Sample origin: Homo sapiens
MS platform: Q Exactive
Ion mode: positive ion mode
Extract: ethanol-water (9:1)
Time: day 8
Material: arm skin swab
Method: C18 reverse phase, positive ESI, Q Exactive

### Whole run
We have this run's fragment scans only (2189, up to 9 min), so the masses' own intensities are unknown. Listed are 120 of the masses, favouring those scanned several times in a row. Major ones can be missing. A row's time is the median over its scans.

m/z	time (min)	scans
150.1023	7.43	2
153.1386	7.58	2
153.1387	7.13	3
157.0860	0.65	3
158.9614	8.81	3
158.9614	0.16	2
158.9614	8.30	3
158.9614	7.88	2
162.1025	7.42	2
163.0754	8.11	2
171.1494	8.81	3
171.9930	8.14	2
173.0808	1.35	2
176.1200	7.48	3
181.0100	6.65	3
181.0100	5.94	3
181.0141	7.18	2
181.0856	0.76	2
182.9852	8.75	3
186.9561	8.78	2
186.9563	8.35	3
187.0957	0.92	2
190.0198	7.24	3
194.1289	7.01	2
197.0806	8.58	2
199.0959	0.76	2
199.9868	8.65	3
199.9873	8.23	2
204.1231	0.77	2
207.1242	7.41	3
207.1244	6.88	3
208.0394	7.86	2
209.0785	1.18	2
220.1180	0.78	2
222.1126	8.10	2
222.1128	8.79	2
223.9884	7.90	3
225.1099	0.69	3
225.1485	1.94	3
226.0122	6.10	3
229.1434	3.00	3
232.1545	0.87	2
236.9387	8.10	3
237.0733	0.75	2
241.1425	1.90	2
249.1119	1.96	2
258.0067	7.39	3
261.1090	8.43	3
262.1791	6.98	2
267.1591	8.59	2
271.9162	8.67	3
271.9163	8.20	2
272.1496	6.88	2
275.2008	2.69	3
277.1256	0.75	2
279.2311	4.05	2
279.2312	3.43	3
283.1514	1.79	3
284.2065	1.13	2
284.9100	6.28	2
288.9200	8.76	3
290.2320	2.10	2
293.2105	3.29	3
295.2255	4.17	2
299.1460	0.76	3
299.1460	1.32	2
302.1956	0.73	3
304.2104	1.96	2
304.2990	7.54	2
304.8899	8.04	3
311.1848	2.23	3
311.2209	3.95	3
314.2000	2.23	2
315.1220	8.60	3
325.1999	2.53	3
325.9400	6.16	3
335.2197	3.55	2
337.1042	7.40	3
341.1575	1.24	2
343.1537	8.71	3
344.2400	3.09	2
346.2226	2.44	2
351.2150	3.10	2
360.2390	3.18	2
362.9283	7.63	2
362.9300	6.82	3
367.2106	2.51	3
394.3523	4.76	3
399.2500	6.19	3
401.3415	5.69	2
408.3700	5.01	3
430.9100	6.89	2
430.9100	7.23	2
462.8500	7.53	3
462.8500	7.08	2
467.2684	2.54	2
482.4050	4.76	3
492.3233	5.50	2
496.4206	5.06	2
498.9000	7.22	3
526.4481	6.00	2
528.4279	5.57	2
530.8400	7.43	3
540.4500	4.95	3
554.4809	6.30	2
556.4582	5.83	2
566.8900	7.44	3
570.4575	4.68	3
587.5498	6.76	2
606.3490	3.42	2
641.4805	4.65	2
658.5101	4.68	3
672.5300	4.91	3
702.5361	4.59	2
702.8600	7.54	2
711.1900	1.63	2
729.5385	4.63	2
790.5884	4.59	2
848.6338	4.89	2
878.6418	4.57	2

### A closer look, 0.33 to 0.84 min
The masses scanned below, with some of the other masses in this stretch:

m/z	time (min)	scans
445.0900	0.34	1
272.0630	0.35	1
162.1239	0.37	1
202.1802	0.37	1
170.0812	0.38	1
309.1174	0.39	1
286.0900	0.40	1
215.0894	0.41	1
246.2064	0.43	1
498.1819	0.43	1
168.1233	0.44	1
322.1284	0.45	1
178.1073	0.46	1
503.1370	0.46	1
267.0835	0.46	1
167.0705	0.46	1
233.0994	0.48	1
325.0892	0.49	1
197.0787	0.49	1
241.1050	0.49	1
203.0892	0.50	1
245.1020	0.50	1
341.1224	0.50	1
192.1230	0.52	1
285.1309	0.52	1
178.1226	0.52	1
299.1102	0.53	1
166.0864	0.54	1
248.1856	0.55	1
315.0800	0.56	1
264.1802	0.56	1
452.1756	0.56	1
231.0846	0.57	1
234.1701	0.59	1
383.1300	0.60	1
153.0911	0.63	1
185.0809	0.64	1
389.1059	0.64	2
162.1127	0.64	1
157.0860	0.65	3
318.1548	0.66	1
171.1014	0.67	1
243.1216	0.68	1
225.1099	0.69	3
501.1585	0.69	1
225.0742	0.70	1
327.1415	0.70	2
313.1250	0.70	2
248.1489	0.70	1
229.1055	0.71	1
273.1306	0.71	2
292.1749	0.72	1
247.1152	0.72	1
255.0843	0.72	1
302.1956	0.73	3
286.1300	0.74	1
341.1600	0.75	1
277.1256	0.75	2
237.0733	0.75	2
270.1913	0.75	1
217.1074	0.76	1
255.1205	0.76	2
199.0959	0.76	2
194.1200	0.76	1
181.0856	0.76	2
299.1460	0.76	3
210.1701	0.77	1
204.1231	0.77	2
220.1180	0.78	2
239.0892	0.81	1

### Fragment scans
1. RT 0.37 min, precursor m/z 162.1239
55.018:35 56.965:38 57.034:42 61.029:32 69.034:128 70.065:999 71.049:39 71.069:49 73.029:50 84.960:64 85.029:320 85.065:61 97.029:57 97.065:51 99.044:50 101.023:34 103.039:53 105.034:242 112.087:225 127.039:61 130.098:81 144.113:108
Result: C6H16N3O2+; most likely C6H15N3O2 as [M+H]+. No structure assigned. (p = 0.93).
Peak formulas, by exact mass:
- 57.034: C3H5O+
- 69.034: C4H5O+
- 70.065: C4H8N+ (loss of C2H8N2O2)
- 73.029: C3H5O2+ (loss of C3H11N3)
- 85.029: C4H5O2+
- 85.065: C5H9O+ (loss of CH7N3O)
- 112.087: C5H10N3+
- 130.098: C5H12N3O+ (loss of CH4O)
- 144.113: C6H14N3O+ (loss of H2O)

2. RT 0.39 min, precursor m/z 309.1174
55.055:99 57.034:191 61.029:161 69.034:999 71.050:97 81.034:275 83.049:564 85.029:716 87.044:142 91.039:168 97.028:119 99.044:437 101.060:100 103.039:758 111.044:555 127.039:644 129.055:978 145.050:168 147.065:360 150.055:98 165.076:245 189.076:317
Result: The ion is C12H21O9+. (p = 0.98).
Peak formulas, by exact mass:
- 55.055: C4H7+
- 57.034: C3H5O+
- 61.029: C2H5O2+
- 69.034: C4H5O+
- 71.050: C4H7O+
- 81.034: C5H5O+
- 83.049: C5H7O+
- 85.029: C4H5O2+
- 87.044: C4H7O2+
- 91.039: C3H7O3+
- 97.028: C5H5O2+
- 99.044: C5H7O2+
- 101.060: C5H9O2+
- 103.039: C4H7O3+
- 111.044: C6H7O2+
- 127.039: C6H7O3+
- 129.055: C6H9O3+
- 145.050: C6H9O4+
- 147.065: C6H11O4+
- 165.076: C6H13O5+
- 189.076: C8H13O5+

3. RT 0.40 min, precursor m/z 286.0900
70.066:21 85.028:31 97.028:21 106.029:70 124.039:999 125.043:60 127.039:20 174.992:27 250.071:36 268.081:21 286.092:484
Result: The ion is C12H16NO7+. (p = 1.00). Class: Pyridines and derivatives.
Peak formulas, by exact mass:
- 106.029: C6H4NO+
- 124.039: C6H6NO2+
- 286.092: C12H16NO7+ precursor
Chance of each structure:
- Buchananine, O=C(OCC1OC(O)C(O)C(O)C1O)c1cccnc1 as [M+H]+: 0.25
- O=CC(O)C(O)C(O)C(O)COC(=O)c1ccncc1 as [M+H]+: 0.06
- O=CC(O)C(O)C(O)C(O)COC(=O)c1cccnc1 as [M+H]+: 0.05
- N-Glucosylnicotinate, O=C(O)c1ccc[n+](C2OC(CO)C(O)C(O)C2O)c1 as [M]+: 0.03
- other: 0.61

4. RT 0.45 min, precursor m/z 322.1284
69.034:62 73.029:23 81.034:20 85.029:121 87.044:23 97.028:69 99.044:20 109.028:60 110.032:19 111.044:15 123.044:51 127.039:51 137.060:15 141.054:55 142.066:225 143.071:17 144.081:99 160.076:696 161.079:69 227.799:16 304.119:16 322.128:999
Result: C16H20NO6+; most likely C16H19NO6 as [M+H]+. No structure assigned. (p = 0.87).
Peak formulas, by exact mass:
- 69.034: C4H5O+
- 85.029: C4H5O2+
- 97.028: C5H5O2+
- 109.028: C6H5O2+
- 123.044: C7H7O2+
- 127.039: C6H7O3+
- 141.054: C7H9O3+
- 142.066: C10H8N+
- 144.081: C10H10N+
- 160.076: C10H10NO+
- 322.128: C16H20NO6+ precursor

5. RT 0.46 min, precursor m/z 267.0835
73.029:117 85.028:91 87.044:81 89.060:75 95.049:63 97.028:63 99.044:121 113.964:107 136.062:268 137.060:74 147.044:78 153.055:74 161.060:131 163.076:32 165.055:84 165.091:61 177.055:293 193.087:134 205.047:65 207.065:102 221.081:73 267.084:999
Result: The ion is C11H16NaO6+. This ion alone may not settle the call. (p = 0.92).
Peak formulas, by exact mass:
- 73.029: C3H5O2+
- 85.028: C4H5O2+
- 87.044: C4H7O2+
- 89.060: C4H9O2+
- 95.049: C6H7O+
- 97.028: C5H5O2+
- 99.044: C5H7O2+
- 137.060: C8H9O2+
- 147.044: C9H7O2+
- 153.055: C8H9O3+
- 161.060: C10H9O2+
- 163.076: C10H11O2+
- 165.055: C9H9O3+
- 165.091: C10H13O2+
- 177.055: C10H9O3+
- 193.087: C11H13O3+
- 205.047: C9H10NaO4+ (loss of C2H6O2)
- 207.065: C11H11O4+
- 267.084: C11H16NaO6+ precursor

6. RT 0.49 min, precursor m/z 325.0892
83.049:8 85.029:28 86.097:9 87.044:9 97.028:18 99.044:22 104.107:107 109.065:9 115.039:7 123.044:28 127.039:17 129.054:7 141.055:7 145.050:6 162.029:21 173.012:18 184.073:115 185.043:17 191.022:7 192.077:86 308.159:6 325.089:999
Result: By mass alone: 115.039 C5H7O3+, 104.107 C5H14NO+, 87.044 C4H7O2+, 86.097 C5H12N+, 85.029 C4H5O2+. Commonly read as 104.107 (choline), though other structures fit. No confident formula. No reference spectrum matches.

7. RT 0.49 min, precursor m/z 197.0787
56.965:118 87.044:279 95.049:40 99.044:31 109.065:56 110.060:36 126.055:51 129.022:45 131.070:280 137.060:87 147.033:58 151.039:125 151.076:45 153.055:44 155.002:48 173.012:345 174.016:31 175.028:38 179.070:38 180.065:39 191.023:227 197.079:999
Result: Tentative composition C8H14NaO4+. A better scan would help confirm this.

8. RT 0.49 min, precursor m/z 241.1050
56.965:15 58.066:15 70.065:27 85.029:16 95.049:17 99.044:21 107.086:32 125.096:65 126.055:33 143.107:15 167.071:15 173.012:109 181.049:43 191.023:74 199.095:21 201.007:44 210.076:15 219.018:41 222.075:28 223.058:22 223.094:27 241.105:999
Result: Mass differences fit H2O to 223.094, C2H2O to 199.095. By mass alone: 85.029 C4H5O2+, 70.065 C4H8N+, 58.066 C3H8N+. Commonly read as 70.065 (proline immonium), though other structures fit. No confident formula. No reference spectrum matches.

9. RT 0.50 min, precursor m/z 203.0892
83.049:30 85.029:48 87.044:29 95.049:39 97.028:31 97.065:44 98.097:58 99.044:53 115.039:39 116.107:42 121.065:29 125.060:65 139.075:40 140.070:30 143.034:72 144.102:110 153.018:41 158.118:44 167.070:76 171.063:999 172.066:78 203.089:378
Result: C7H16NaO5+; most likely C7H16O5 as [M+Na]+. No structure assigned. A better scan would help confirm this. (p = 0.90).
Peak formulas, by exact mass:
- 85.029: C4H5O2+
- 97.065: C6H9O+
- 99.044: C5H7O2+
- 125.060: C7H9O2+
- 171.063: C6H12NaO4+ (loss of CH4O)
- 203.089: C7H16NaO5+ precursor
Chance of each structure for C7H16O5 [M+Na]+:
- COC(CC(O)C(O)CO)OC (in silico): 0.07
- COC(OC)C(O)C(O)C(C)O (in silico): 0.04
- other: 0.89

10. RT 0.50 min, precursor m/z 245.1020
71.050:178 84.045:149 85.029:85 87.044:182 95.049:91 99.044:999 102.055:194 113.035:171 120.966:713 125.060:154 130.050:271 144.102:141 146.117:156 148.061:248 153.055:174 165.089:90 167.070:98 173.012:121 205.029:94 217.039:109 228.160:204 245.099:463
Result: The ion is C11H17O6+. A better scan would help confirm this.

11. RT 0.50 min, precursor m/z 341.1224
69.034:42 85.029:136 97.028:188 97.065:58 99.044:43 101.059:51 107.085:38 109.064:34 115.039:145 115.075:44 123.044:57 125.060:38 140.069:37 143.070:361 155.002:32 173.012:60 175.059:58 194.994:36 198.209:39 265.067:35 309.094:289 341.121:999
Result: By mass alone: 115.039 C5H7O3+, 107.085 C8H11+, 85.029 C4H5O2+. No confident formula. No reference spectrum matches.

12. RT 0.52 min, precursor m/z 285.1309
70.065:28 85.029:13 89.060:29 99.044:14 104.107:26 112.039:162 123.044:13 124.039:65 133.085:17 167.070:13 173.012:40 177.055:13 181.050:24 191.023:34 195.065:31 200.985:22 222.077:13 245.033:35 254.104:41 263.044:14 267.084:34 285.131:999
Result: By mass alone: 112.039 C5H6NO2+, 104.107 C5H14NO+, 89.060 C4H9O2+, 85.029 C4H5O2+, 70.065 C4H8N+. Commonly read as 104.107 (choline), 89.060 (polyethylene glycol unit), 70.065 (proline immonium), though other structures fit. No confident formula. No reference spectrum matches.

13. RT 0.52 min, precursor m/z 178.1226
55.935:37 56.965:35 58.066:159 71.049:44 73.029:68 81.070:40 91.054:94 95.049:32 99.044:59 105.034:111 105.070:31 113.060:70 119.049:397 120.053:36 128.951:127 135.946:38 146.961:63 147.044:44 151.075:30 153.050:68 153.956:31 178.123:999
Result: [M]+ of C11H16NO; a weak lead is trimethyl(phenacyl)azanium, C[N+](C)(C)CC(=O)c1ccccc1 or something close to it. (p = 0.51).
Peak formulas, by exact mass:
- 58.066: C3H8N+
- 71.049: C4H7O+
- 81.070: C6H9+ (loss of C5H7NO)
- 91.054: C7H7+ (loss of C4H9NO)
- 95.049: C6H7O+ (loss of C5H9N)
- 105.034: C7H5O+ (loss of C4H11N)
- 105.070: C8H9+ (loss of C3H7NO)
- 119.049: C8H7O+ (loss of C3H9N)
- 178.123: C11H16NO+ precursor
Chance of each structure for C11H16NO [M]+:
- trimethyl(phenacyl)azanium, C[N+](C)(C)CC(=O)c1ccccc1: 0.49
- other: 0.51

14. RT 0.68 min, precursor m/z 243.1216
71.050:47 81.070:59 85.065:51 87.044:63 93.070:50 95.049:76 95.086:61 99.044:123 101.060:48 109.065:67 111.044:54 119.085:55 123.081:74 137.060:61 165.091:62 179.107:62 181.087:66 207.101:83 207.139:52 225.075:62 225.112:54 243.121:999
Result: Mass differences fit H2O to 225.112, 2 H2O to 207.101. By mass alone: 119.085 C9H11+, 101.060 C5H9O2+, 95.086 C7H11+, 93.070 C7H9+, 87.044 C4H7O2+, 85.065 C5H9O+, 81.070 C6H9+, 71.050 C4H7O+. No confident formula. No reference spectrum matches.

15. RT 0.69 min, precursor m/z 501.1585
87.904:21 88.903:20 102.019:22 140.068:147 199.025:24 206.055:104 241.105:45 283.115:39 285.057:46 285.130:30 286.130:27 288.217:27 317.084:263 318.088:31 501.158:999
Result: C20H30NaO13+; most likely C20H30O13 as [M+Na]+. No structure assigned. A better scan would help confirm this. (p = 0.92).
Peak formulas, by exact mass:
- 199.025: C8H7O6+
- 206.055: C9H11NaO4+•
- 241.105: C10H18NaO5+
- 283.115: C12H20NaO6+
- 285.057: C10H14NaO8+
- 285.130: C12H22NaO6+
- 317.084: C11H18NaO9+
- 501.158: C20H30NaO13+ precursor

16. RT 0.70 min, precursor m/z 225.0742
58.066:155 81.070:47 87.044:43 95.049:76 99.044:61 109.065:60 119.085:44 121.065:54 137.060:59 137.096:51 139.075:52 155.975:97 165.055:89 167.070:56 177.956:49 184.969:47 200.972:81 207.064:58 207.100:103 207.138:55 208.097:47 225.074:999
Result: C9H14NaO5+; most likely C9H14O5 as [M+Na]+. No structure assigned. A better scan would help confirm this. (p = 0.73).
Peak formulas, by exact mass:
- 81.070: C6H9+
- 87.044: C4H7O2+
- 95.049: C6H7O+
- 99.044: C5H7O2+
- 109.065: C7H9O+
- 121.065: C8H9O+
- 137.060: C8H9O2+
- 139.075: C8H11O2+ (loss of CH3NaO3)
- 165.055: C9H9O3+
- 167.070: C9H11O3+
- 207.064: C9H12NaO4+ (loss of H2O)
- 225.074: C9H14NaO5+ precursor

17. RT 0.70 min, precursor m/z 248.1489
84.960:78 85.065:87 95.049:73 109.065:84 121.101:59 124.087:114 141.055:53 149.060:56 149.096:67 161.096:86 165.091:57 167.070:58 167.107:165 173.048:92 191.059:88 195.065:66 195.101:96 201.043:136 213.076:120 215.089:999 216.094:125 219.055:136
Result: Tentative composition C11H22NO5+. A better scan would help confirm this. Some main peaks are unassigned, so the spectrum may be mixed.

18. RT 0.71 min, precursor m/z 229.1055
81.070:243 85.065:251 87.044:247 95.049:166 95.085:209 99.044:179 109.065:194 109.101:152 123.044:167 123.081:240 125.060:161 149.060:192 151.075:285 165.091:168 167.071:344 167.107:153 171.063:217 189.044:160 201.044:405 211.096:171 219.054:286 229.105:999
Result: C9H18NaO5+; most likely C9H18O5 as [M+Na]+. No structure assigned. A better scan would help confirm this. (p = 0.83).
Peak formulas, by exact mass:
- 81.070: C6H9+
- 85.065: C5H9O+
- 87.044: C4H7O2+
- 95.049: C6H7O+
- 95.085: C7H11+
- 99.044: C5H7O2+
- 109.065: C7H9O+
- 109.101: C8H13+
- 123.044: C7H7O2+
- 125.060: C7H9O2+
- 151.075: C9H11O2+
- 171.063: C6H12NaO4+ (loss of C3H6O)
- 229.105: C9H18NaO5+ precursor

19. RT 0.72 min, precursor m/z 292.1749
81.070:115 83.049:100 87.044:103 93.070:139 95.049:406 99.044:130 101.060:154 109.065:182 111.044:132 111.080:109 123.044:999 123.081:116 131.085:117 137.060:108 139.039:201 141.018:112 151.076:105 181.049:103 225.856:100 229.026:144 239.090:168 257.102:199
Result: By mass alone: 131.085 C10H11+, 109.065 C7H9O+, 93.070 C7H9+, 87.044 C4H7O2+, 81.070 C6H9+. No confident formula. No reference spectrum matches.

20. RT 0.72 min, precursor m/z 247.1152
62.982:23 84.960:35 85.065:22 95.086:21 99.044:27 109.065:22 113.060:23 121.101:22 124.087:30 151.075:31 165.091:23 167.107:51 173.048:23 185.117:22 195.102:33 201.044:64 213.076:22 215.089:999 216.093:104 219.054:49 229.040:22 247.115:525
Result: Tentative composition C9H20NaO6+. A better scan would help confirm this. (p = 0.77).
Peak formulas, by exact mass:
- 215.089: C8H16NaO5+ (loss of CH4O)
- 247.115: C9H20NaO6+ precursor

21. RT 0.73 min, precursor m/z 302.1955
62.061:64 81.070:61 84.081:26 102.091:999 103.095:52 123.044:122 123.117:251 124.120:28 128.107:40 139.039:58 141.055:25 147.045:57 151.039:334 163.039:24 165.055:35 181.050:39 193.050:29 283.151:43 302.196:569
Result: [M+H]+ of C15H27NO5, probably CC1(C)CC(OC(=O)CCC(=O)O)CC(C)(C)N1CCO. (p = 0.71).
Peak formulas, by exact mass:
- 62.061: C2H8NO+
- 81.070: C6H9+
- 102.091: C5H12NO+
- 123.044: C7H7O2+
- 123.117: C9H15+
- 139.039: C7H7O3+
- 147.045: C9H7O2+
- 151.039: C8H7O3+
- 302.196: C15H28NO5+ precursor
Chance of each structure for C15H27NO5 [M+H]+:
- CC1(C)CC(OC(=O)CCC(=O)O)CC(C)(C)N1CCO: 0.71
- other: 0.29

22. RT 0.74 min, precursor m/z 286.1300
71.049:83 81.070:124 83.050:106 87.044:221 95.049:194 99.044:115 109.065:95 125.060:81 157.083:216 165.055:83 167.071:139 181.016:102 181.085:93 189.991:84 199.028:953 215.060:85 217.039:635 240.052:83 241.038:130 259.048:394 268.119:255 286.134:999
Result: Mass differences fit H2O to 268.119, C8H13NO5 to 83.050. By mass alone: 125.060 C7H9O2+, 87.044 C4H7O2+, 83.050 C5H7O+, 81.070 C6H9+. No confident formula. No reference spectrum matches.

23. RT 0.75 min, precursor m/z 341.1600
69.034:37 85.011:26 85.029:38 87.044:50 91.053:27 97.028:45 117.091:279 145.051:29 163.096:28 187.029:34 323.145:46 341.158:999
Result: By mass alone: 87.044 C4H7O2+, 85.029 C4H5O2+, 69.034 C4H5O+. Formula candidates: C18H21N4O3+ 0.47. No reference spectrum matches.

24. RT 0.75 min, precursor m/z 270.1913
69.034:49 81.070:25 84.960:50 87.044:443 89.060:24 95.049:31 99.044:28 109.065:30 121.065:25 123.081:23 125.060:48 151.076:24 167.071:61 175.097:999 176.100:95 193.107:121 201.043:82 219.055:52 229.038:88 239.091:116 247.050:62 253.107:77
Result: Tentative composition C11H28NO6+. (p = 0.65).
Peak formulas, by exact mass:
- 69.034: C4H5O+
- 87.044: C4H7O2+
- 125.060: C7H9O2+
- 175.097: C8H15O4+
- 193.107: C8H17O5+

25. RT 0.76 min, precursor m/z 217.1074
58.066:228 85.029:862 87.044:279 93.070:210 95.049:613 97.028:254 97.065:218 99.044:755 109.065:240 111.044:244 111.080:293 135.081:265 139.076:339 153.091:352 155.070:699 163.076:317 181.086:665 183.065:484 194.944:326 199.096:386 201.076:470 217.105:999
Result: Tentative composition C9H14N4NaO+. A better scan would help confirm this.

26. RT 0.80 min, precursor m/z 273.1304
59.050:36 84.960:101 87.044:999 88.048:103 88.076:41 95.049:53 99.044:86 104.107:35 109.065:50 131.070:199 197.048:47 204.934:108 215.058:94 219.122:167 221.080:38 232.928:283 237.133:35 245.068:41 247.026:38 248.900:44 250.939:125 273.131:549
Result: Tentative composition C11H22NaO6+. This ion alone may not settle the call. (p = 0.77).
Peak formulas, by exact mass:
- 87.044: C4H7O2+
- 95.049: C6H7O+
- 99.044: C5H7O2+
- 109.065: C7H9O+
- 131.070: C6H11O3+
- 219.122: C10H19O5+ (loss of CH3NaO)
- 273.131: C11H22NaO6+ precursor

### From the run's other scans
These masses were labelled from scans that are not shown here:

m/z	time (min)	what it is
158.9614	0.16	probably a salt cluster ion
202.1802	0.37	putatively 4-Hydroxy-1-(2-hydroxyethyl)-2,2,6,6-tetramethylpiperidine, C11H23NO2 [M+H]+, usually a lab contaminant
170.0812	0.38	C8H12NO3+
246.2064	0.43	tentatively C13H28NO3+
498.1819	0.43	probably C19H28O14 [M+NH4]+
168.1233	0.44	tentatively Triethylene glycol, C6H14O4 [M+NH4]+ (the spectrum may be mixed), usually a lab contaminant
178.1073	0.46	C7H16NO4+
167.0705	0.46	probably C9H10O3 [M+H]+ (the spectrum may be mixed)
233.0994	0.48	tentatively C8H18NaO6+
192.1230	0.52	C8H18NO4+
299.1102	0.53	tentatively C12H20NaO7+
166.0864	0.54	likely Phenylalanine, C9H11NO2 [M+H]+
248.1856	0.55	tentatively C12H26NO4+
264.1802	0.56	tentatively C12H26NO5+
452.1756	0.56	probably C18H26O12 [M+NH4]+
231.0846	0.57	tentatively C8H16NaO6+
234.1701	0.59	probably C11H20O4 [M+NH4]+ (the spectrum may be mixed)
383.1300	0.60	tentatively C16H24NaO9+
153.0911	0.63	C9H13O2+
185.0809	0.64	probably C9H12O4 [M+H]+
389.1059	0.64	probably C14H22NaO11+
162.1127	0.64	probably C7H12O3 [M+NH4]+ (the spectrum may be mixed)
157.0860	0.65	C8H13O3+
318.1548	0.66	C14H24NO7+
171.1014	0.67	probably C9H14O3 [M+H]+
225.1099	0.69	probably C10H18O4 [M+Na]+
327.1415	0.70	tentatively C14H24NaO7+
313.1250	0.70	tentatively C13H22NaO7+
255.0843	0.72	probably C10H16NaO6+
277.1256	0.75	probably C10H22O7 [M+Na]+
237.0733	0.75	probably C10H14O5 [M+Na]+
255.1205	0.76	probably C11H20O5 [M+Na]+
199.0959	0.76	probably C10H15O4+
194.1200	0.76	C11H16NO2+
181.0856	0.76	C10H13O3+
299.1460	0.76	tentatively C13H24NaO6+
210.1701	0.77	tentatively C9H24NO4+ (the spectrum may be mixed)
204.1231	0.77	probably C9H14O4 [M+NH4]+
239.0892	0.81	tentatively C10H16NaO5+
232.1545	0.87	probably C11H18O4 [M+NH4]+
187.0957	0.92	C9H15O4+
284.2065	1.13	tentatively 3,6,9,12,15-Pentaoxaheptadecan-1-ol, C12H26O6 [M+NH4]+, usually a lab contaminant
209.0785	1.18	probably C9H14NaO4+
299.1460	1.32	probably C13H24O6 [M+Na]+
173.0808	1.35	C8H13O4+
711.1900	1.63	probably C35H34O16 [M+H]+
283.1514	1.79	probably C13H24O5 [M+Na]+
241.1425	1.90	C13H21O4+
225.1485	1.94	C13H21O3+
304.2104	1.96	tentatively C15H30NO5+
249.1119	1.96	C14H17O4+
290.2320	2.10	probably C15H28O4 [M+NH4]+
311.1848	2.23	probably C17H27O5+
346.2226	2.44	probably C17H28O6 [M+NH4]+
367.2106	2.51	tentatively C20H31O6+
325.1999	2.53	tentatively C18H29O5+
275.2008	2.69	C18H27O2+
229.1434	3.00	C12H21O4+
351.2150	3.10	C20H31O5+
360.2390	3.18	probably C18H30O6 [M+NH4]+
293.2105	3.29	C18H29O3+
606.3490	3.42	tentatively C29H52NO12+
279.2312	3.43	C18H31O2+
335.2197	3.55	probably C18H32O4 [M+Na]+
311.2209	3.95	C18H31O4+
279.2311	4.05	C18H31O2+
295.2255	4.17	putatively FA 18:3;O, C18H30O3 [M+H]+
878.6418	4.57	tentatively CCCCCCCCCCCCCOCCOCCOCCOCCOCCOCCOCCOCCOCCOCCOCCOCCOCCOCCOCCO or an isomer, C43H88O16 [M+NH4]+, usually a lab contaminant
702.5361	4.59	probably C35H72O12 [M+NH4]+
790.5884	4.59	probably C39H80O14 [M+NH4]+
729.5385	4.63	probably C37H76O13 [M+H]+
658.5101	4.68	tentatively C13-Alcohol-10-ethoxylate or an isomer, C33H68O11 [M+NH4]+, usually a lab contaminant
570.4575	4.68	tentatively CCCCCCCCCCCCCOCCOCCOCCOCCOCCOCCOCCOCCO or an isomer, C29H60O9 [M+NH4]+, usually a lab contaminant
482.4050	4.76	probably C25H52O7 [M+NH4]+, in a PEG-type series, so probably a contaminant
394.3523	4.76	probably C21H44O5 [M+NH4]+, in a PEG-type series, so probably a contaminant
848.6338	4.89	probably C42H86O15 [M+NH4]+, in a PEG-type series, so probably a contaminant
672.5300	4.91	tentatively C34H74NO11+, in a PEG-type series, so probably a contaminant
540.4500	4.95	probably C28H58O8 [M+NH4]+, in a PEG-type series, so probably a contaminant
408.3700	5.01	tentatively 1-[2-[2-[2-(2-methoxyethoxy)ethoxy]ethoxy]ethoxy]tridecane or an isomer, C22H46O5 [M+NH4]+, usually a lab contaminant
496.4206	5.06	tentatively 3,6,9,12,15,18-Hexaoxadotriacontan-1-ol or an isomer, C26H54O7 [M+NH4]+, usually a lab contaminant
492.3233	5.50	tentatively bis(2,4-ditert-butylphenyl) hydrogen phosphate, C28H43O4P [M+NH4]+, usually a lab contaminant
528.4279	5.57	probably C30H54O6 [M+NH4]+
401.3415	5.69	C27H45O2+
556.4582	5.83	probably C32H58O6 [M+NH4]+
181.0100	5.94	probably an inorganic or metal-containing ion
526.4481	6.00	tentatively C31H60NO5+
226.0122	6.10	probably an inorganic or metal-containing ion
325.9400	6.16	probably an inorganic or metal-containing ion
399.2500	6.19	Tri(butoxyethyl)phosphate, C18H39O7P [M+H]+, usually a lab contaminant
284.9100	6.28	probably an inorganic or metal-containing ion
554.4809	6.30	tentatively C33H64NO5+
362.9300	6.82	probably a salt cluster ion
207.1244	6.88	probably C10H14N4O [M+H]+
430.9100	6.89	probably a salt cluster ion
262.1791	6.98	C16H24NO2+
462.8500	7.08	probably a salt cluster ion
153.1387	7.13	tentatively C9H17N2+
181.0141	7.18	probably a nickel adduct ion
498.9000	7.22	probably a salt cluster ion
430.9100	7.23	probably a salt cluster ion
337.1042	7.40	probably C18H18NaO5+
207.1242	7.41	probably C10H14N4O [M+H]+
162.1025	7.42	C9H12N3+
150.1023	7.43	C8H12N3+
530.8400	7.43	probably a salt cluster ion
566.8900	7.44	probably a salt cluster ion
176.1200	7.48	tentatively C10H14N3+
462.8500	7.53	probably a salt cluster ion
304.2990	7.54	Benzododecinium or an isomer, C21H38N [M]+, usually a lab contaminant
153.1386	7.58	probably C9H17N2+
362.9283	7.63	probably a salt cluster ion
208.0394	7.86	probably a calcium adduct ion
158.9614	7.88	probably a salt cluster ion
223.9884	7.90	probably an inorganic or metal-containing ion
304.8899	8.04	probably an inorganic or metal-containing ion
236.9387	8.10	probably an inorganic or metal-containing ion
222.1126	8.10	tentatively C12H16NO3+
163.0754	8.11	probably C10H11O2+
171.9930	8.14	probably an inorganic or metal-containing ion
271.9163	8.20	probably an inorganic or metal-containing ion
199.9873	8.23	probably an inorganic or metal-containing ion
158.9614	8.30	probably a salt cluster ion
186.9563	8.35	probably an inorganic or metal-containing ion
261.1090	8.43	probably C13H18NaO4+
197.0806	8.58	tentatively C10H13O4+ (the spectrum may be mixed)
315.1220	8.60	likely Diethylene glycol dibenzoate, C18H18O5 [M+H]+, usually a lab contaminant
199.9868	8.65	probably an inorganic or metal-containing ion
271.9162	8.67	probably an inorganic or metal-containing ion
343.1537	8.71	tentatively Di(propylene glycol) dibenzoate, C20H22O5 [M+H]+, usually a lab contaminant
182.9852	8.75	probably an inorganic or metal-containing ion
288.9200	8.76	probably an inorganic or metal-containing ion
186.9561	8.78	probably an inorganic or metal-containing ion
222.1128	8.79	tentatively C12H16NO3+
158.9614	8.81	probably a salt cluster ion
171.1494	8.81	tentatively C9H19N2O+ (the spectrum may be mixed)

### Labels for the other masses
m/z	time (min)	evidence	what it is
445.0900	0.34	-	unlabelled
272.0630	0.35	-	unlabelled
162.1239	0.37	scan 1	probably C6H15N3O2 [M+H]+
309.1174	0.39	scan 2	C12H21O9+
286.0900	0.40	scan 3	C12H16NO7+
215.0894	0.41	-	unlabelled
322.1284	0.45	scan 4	probably C16H19NO6 [M+H]+
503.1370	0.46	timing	probably [M+Na]+ of the molecule that gives 498.1819 (C19H28O14)
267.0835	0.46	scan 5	probably C11H16NaO6+
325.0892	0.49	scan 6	unlabelled
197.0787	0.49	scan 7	tentatively C8H14NaO4+
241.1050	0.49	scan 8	unlabelled
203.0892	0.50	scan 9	probably C7H16O5 [M+Na]+
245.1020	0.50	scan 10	probably C11H17O6+
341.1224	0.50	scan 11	unlabelled
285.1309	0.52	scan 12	unlabelled
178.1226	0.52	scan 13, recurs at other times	tentatively trimethyl(phenacyl)azanium or an isomer, C11H16NO [M]+ (perhaps background, or a peak's tail)
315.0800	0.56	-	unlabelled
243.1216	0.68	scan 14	unlabelled
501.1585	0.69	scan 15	probably C20H30O13 [M+Na]+
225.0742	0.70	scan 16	probably C9H14O5 [M+Na]+
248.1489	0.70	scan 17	tentatively C11H22NO5+ (the spectrum may be mixed)
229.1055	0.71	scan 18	probably C9H18O5 [M+Na]+
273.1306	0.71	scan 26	tentatively C11H22NaO6+
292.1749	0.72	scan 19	unlabelled
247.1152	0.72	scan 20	tentatively C9H20NaO6+
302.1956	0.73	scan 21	likely CC1(C)CC(OC(=O)CCC(=O)O)CC(C)(C)N1CCO, C15H27NO5 [M+H]+, usually a lab contaminant
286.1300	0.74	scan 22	unlabelled
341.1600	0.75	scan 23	unlabelled
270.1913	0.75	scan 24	tentatively C11H28NO6+
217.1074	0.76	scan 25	tentatively C9H14N4NaO+
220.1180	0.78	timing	probably [M+NH4]+ of the molecule that gives 225.0742 (C9H14O5)
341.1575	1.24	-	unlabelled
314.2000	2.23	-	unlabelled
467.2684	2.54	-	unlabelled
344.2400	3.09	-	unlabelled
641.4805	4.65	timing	probably [M+H]+ of the molecule that gives 658.5101 (tentatively C13-Alcohol-10-ethoxylate or an isomer), usually a lab contaminant
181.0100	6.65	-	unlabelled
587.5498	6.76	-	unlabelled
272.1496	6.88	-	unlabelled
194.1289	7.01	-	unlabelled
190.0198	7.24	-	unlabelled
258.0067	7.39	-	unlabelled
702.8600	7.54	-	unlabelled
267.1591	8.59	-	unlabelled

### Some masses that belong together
- At 0.43 min, 2 masses probably come from one molecule, C19H28O14: 498.1819 [M+NH4]+ and 503.1370 [M+Na]+.
- At 0.70 min, 2 masses probably come from one molecule, C9H14O5: 225.0742 [M+Na]+ and 220.1180 [M+NH4]+.
- At 4.68 min, 2 masses probably come from one molecule, tentatively C13-Alcohol-10-ethoxylate or an isomer (C33H68O11), usually a lab contaminant: 658.5101 [M+NH4]+ and 641.4805 [M+H]+.